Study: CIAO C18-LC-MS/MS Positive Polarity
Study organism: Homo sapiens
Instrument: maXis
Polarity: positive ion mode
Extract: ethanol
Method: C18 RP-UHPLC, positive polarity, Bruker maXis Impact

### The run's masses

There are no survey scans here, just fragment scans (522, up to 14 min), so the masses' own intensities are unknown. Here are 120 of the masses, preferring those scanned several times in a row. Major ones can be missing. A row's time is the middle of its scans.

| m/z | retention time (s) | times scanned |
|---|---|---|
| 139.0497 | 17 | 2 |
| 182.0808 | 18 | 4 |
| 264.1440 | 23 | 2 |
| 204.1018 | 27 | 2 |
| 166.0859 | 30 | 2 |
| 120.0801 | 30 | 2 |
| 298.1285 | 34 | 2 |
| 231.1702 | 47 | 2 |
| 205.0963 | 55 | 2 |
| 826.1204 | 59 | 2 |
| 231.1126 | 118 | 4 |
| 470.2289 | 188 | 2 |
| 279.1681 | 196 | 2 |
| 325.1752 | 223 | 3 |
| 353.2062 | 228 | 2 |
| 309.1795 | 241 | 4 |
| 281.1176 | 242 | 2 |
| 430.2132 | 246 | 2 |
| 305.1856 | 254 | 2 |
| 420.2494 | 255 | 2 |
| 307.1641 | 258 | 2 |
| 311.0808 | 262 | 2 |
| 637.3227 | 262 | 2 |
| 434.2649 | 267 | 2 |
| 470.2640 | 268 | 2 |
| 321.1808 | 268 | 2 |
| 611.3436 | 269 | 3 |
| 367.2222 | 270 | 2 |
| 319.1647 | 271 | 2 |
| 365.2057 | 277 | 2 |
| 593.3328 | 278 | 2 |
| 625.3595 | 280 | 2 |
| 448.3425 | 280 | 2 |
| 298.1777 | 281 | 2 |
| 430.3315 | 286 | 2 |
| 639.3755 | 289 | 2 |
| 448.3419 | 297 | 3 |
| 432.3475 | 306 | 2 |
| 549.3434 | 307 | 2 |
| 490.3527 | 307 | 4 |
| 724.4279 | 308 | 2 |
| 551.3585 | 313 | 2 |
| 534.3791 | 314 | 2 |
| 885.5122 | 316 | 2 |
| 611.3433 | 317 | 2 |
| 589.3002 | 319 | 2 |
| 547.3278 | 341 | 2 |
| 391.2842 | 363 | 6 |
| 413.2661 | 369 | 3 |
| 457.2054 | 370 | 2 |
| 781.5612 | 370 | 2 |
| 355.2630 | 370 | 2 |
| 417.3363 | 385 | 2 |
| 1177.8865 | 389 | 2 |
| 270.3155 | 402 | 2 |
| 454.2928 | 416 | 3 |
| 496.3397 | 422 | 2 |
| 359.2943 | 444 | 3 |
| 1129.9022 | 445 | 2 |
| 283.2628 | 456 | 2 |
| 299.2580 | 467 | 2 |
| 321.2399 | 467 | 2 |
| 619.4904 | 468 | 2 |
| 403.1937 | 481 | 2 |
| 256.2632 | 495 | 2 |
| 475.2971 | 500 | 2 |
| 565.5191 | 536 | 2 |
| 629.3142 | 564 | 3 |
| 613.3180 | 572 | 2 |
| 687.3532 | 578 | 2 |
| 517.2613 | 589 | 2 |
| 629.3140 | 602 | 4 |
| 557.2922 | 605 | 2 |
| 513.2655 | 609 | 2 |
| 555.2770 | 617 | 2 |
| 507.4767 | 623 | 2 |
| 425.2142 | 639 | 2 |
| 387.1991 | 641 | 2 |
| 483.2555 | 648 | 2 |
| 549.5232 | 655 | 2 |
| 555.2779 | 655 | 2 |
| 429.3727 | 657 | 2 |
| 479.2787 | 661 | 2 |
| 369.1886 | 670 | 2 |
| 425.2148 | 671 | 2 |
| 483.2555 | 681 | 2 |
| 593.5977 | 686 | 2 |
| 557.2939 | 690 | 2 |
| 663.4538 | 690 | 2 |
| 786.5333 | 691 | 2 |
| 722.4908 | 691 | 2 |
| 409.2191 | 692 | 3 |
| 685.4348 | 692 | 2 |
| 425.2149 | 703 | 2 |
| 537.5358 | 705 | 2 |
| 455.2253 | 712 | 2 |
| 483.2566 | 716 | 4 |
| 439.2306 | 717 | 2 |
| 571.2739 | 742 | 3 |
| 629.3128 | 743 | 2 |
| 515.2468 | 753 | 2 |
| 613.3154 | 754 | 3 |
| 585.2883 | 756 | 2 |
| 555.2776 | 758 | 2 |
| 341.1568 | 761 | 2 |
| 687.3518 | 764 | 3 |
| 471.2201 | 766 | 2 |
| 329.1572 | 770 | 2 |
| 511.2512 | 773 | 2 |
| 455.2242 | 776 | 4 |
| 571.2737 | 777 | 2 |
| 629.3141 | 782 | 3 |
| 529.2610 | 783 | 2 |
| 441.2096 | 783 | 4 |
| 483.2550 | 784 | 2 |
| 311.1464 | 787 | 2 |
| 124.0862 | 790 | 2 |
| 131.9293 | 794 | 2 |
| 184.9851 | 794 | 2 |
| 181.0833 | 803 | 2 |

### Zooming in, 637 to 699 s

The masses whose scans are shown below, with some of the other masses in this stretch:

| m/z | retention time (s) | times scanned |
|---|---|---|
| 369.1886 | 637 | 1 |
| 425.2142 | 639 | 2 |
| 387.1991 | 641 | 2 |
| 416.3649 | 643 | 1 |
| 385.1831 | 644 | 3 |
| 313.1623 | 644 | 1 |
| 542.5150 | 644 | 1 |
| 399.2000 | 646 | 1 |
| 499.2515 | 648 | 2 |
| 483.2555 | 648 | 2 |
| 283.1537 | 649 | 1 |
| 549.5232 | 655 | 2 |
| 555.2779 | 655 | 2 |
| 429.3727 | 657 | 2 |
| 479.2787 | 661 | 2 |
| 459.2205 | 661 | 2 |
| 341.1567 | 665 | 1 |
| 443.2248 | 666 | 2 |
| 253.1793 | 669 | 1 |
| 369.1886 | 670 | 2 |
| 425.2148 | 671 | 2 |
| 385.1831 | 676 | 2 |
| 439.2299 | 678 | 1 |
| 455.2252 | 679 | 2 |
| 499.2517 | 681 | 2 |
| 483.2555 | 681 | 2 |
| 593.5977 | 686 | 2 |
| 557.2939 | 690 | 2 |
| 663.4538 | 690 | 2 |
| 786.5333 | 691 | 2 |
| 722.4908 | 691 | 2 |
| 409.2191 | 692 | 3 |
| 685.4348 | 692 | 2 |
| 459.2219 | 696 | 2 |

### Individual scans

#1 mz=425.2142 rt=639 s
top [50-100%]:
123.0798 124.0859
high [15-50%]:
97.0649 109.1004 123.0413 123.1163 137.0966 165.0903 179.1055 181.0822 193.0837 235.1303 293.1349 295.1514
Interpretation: Likely formula C20H34O8 ([M+Na]+, ion C20H34NaO8+). This scan alone may not settle the call. Confidence 0.80.
Peak formulas, by exact mass: 97.0649 C6H9O+; 109.1004 C8H13+; 123.1163 C9H15+; 165.0903 C10H13O2+; 179.1055 C11H15O2+; 235.1303 C12H20NaO3+; 293.1349 C14H22NaO5+

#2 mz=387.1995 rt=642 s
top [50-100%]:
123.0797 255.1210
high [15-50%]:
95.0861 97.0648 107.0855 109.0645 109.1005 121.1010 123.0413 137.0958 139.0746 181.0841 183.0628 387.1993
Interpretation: Likely formula C17H32O8 ([M+Na]+, ion C17H32NaO8+). This scan alone may not settle the call. Confidence 0.72.
Peak formulas, by exact mass: 95.0861 C7H11+; 97.0648 C6H9O+; 107.0855 C8H11+; 109.0645 C7H9O+; 109.1005 C8H13+; 121.1010 C9H13+; 137.0958 C9H13O+; 139.0746 C8H11O2+; 183.0628 C7H12NaO4+; 387.1993 precursor

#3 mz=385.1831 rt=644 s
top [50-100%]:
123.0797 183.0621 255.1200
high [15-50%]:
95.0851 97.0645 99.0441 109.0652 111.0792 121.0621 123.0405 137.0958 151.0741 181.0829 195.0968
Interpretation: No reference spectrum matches. No formula scored well. By mass alone: 137.0958 C9H13O+, 99.0441 C5H7O2+, 97.0645 C6H9O+, 95.0851 C7H11+.

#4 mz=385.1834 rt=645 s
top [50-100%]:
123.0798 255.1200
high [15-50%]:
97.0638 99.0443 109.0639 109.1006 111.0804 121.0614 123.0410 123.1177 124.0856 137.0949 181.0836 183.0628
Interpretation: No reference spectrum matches. No formula scored well. By mass alone: 111.0804 C7H11O+, 109.1006 C8H13+, 109.0639 C7H9O+.

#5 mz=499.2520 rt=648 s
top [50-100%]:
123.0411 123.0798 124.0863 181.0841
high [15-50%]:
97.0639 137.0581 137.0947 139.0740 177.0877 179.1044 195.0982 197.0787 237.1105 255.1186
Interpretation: Best ion formula, uncertain: C23H40NaO10+. Confidence 0.56.
Peak formulas, by exact mass: 97.0639 C6H9O+; 137.0947 C9H13O+; 139.0740 C8H11O2+; 177.0877 C9H14NaO2+; 179.1044 C9H16NaO2+

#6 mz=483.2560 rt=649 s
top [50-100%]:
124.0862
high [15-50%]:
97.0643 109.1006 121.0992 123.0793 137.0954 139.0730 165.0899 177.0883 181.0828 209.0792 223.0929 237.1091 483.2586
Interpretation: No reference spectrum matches. No formula scored well. By mass alone: 137.0954 C9H13O+, 124.0862 C6H10N3+, 109.1006 C8H13+, 97.0643 C6H9O+.

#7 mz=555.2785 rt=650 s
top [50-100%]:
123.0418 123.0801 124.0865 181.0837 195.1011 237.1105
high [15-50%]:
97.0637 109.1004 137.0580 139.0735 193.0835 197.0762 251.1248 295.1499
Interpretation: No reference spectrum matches. No formula scored well. By mass alone: 124.0865 C6H10N3+, 109.1004 C8H13+.

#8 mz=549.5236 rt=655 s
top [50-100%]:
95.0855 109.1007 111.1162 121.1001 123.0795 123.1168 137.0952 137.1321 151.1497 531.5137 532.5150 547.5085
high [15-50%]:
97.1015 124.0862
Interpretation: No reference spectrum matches. No formula scored well. By mass alone: 137.1321 C10H17+, 137.0952 C9H13O+, 124.0862 C6H10N3+, 123.1168 C9H15+, 121.1001 C9H13+, 111.1162 C8H15+, 109.1007 C8H13+, 95.0855 C7H11+.

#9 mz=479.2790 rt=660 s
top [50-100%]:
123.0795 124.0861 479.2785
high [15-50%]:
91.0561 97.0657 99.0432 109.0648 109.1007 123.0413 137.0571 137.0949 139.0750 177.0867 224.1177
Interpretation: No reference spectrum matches. No formula scored well. By mass alone: 139.0750 C8H11O2+, 124.0861 C6H10N3+, 109.1007 C8H13+, 109.0648 C7H9O+, 99.0432 C5H7O2+.

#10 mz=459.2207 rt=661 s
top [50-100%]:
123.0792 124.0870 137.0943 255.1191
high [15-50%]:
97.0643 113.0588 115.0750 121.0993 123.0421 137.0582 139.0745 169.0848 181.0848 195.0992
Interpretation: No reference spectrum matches. No formula scored well. By mass alone: 115.0750 C6H11O2+, 113.0588 C6H9O2+, 97.0643 C6H9O+.

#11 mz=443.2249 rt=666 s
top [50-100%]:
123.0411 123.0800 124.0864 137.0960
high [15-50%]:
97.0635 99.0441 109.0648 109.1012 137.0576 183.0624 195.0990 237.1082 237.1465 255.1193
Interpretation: Best ion formula, uncertain: C20H36NaO9+. This scan alone may not settle the call. Confidence 0.72.
Peak formulas, by exact mass: 97.0635 C6H9O+; 99.0441 C5H7O2+; 109.0648 C7H9O+; 109.1012 C8H13+; 137.0960 C9H13O+; 183.0624 C7H12NaO4+; 237.1465 C14H21O3+

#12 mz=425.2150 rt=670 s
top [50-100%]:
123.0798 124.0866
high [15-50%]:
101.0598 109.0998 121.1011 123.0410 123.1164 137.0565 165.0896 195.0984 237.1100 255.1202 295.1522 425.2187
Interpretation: Likely formula C20H34O8 ([M+Na]+, ion C20H34NaO8+). This scan alone may not settle the call. Confidence 0.80.
Peak formulas, by exact mass: 101.0598 C5H9O2+; 109.0998 C8H13+; 121.1011 C9H13+; 123.1164 C9H15+; 165.0896 C10H13O2+; 295.1522 C16H23O5+

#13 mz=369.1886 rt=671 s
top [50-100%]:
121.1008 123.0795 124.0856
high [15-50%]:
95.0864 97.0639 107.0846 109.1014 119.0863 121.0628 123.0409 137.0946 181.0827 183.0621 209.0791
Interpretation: Best ion formula, uncertain: C17H30NaO7+. Another ion of the same compound would help confirm this. Confidence 0.74.
Peak formulas, by exact mass: 97.0639 C6H9O+; 107.0846 C8H11+; 109.1014 C8H13+; 121.0628 C6H10NaO+; 121.1008 C9H13+; 137.0946 C9H13O+; 183.0621 C7H12NaO4+

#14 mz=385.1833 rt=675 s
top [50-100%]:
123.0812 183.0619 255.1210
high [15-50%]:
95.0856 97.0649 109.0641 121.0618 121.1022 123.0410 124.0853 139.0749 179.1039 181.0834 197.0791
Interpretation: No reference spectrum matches. No formula scored well. By mass alone: 139.0749 C8H11O2+, 109.0641 C7H9O+, 97.0649 C6H9O+, 95.0856 C7H11+.

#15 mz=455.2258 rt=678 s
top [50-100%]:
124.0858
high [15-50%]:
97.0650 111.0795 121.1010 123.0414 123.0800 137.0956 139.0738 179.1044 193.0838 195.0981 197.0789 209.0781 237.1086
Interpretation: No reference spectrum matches. No formula scored well. By mass alone: 137.0956 C9H13O+, 124.0858 C6H10N3+, 121.1010 C9H13+, 97.0650 C6H9O+.

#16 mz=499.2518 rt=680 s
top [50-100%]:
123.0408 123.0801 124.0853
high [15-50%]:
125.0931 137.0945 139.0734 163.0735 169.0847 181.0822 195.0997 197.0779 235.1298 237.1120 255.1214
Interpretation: Best ion formula, uncertain: C23H40NaO10+. Confidence 0.56.
Peak formulas, by exact mass: 125.0931 C6H14NaO+; 137.0945 C9H13O+; 169.0847 C9H13O3+; 235.1298 C12H20NaO3+

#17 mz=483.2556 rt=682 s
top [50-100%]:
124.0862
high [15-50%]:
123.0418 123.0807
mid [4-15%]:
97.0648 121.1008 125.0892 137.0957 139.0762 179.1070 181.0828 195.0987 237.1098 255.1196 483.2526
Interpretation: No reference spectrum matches. No formula scored well. By mass alone: 137.0957 C9H13O+, 124.0862 C6H10N3+, 121.1008 C9H13+, 97.0648 C6H9O+.

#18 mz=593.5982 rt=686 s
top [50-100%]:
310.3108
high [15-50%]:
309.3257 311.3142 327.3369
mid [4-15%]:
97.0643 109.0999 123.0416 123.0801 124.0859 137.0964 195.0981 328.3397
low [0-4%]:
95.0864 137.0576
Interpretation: Best ion formula, uncertain: C38H77N2O2+. This scan alone may not settle the call.

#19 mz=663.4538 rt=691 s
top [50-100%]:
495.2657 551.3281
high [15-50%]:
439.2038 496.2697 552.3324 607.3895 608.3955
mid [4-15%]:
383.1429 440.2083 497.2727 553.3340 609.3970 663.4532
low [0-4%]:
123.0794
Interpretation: [M+H]+, C42H63O4P, CC(C)(C)c1ccc(OP(=O)(Oc2ccc(C(C)(C)C)cc2C(C)(C)C)Oc2ccc(C(C)(C)C)cc2C(C)(C)C)c(C(C)(C)C)c1, Tris(2,4-di-tert-butylphenyl)phosphate [level 2]. (Organic acids and derivatives / Organic phosphoric acids and derivatives).
Peak formulas, by exact mass: 551.3281 C34H48O4P+; 607.3895 C38H56O4P+ loss of C4H8; 663.4532 precursor

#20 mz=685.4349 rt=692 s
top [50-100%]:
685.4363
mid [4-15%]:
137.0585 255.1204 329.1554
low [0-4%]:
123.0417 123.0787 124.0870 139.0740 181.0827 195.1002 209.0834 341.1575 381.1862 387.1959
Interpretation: Comes out with scan 19, and the two masses fit one molecule, C42H63O4P, as [M+H]+ there and [M+Na]+ here. From this scan alone: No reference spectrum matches. No formula scored well.

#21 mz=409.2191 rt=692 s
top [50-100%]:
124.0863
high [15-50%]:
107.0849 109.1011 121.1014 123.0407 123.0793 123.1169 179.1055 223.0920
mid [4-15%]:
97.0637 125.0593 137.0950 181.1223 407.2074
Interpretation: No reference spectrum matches. No formula scored well. By mass alone: 125.0593 C7H9O2+, 124.0863 C6H10N3+, 123.1169 C9H15+, 109.1011 C8H13+, 107.0849 C8H11+.

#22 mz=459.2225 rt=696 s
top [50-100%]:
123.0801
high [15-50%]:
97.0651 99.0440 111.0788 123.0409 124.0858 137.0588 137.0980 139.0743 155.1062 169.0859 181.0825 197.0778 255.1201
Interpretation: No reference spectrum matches. No formula scored well. By mass alone: 155.1062 C9H15O2+, 99.0440 C5H7O2+.

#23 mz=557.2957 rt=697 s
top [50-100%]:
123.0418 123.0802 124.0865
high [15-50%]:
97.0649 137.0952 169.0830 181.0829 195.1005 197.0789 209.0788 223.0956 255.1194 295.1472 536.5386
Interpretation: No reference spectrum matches. No formula scored well. By mass alone: 137.0952 C9H13O+, 124.0865 C6H10N3+, 97.0649 C6H9O+.

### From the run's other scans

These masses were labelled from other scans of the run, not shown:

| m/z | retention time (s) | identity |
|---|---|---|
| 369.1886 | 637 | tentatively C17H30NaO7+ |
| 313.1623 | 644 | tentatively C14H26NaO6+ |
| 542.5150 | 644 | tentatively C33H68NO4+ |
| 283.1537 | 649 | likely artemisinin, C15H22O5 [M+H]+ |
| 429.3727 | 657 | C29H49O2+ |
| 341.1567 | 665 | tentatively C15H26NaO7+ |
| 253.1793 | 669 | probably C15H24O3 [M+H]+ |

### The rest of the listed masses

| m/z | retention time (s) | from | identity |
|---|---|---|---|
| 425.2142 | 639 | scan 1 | probably C20H34O8 [M+Na]+ |
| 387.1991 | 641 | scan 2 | probably C17H32O8 [M+Na]+ |
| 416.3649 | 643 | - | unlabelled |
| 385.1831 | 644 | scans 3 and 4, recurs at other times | unlabelled (perhaps background, or a peak's tail) |
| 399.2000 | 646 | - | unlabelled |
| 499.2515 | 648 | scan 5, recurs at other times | tentatively C23H40NaO10+ (perhaps background, or a peak's tail) |
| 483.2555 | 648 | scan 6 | unlabelled |
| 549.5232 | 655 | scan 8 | unlabelled |
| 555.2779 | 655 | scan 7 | unlabelled |
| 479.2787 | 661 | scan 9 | unlabelled |
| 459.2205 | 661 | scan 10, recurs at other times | unlabelled (perhaps background, or a peak's tail) |
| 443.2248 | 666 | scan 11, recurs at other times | tentatively C20H36NaO9+ (perhaps background, or a peak's tail) |
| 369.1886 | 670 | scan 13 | tentatively C17H30NaO7+ |
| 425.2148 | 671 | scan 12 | probably C20H34O8 [M+Na]+ |
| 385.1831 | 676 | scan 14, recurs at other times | unlabelled (perhaps background, or a peak's tail) |
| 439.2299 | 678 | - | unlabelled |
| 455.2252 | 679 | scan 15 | unlabelled |
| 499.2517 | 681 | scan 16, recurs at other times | tentatively C23H40NaO10+ (perhaps background, or a peak's tail) |
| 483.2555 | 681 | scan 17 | unlabelled |
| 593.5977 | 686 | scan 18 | tentatively C38H77N2O2+ |
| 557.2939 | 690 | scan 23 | unlabelled |
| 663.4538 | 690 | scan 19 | putatively Tris(2,4-di-tert-butylphenyl)phosphate, C42H63O4P [M+H]+, usually a lab contaminant |
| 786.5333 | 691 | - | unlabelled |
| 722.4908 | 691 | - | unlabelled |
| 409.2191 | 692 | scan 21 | unlabelled |
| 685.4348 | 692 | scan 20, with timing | probably [M+Na]+ of the molecule that gives 663.4538 (putatively Tris(2,4-di-tert-butylphenyl)phosphate), usually a lab contaminant |
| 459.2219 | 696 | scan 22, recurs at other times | unlabelled (perhaps background, or a peak's tail) |

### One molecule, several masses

- At 690 s, 2 masses probably come from one molecule, putatively Tris(2,4-di-tert-butylphenyl)phosphate (C42H63O4P), usually a lab contaminant: 663.4538 [M+H]+ and 685.4348 [M+Na]+.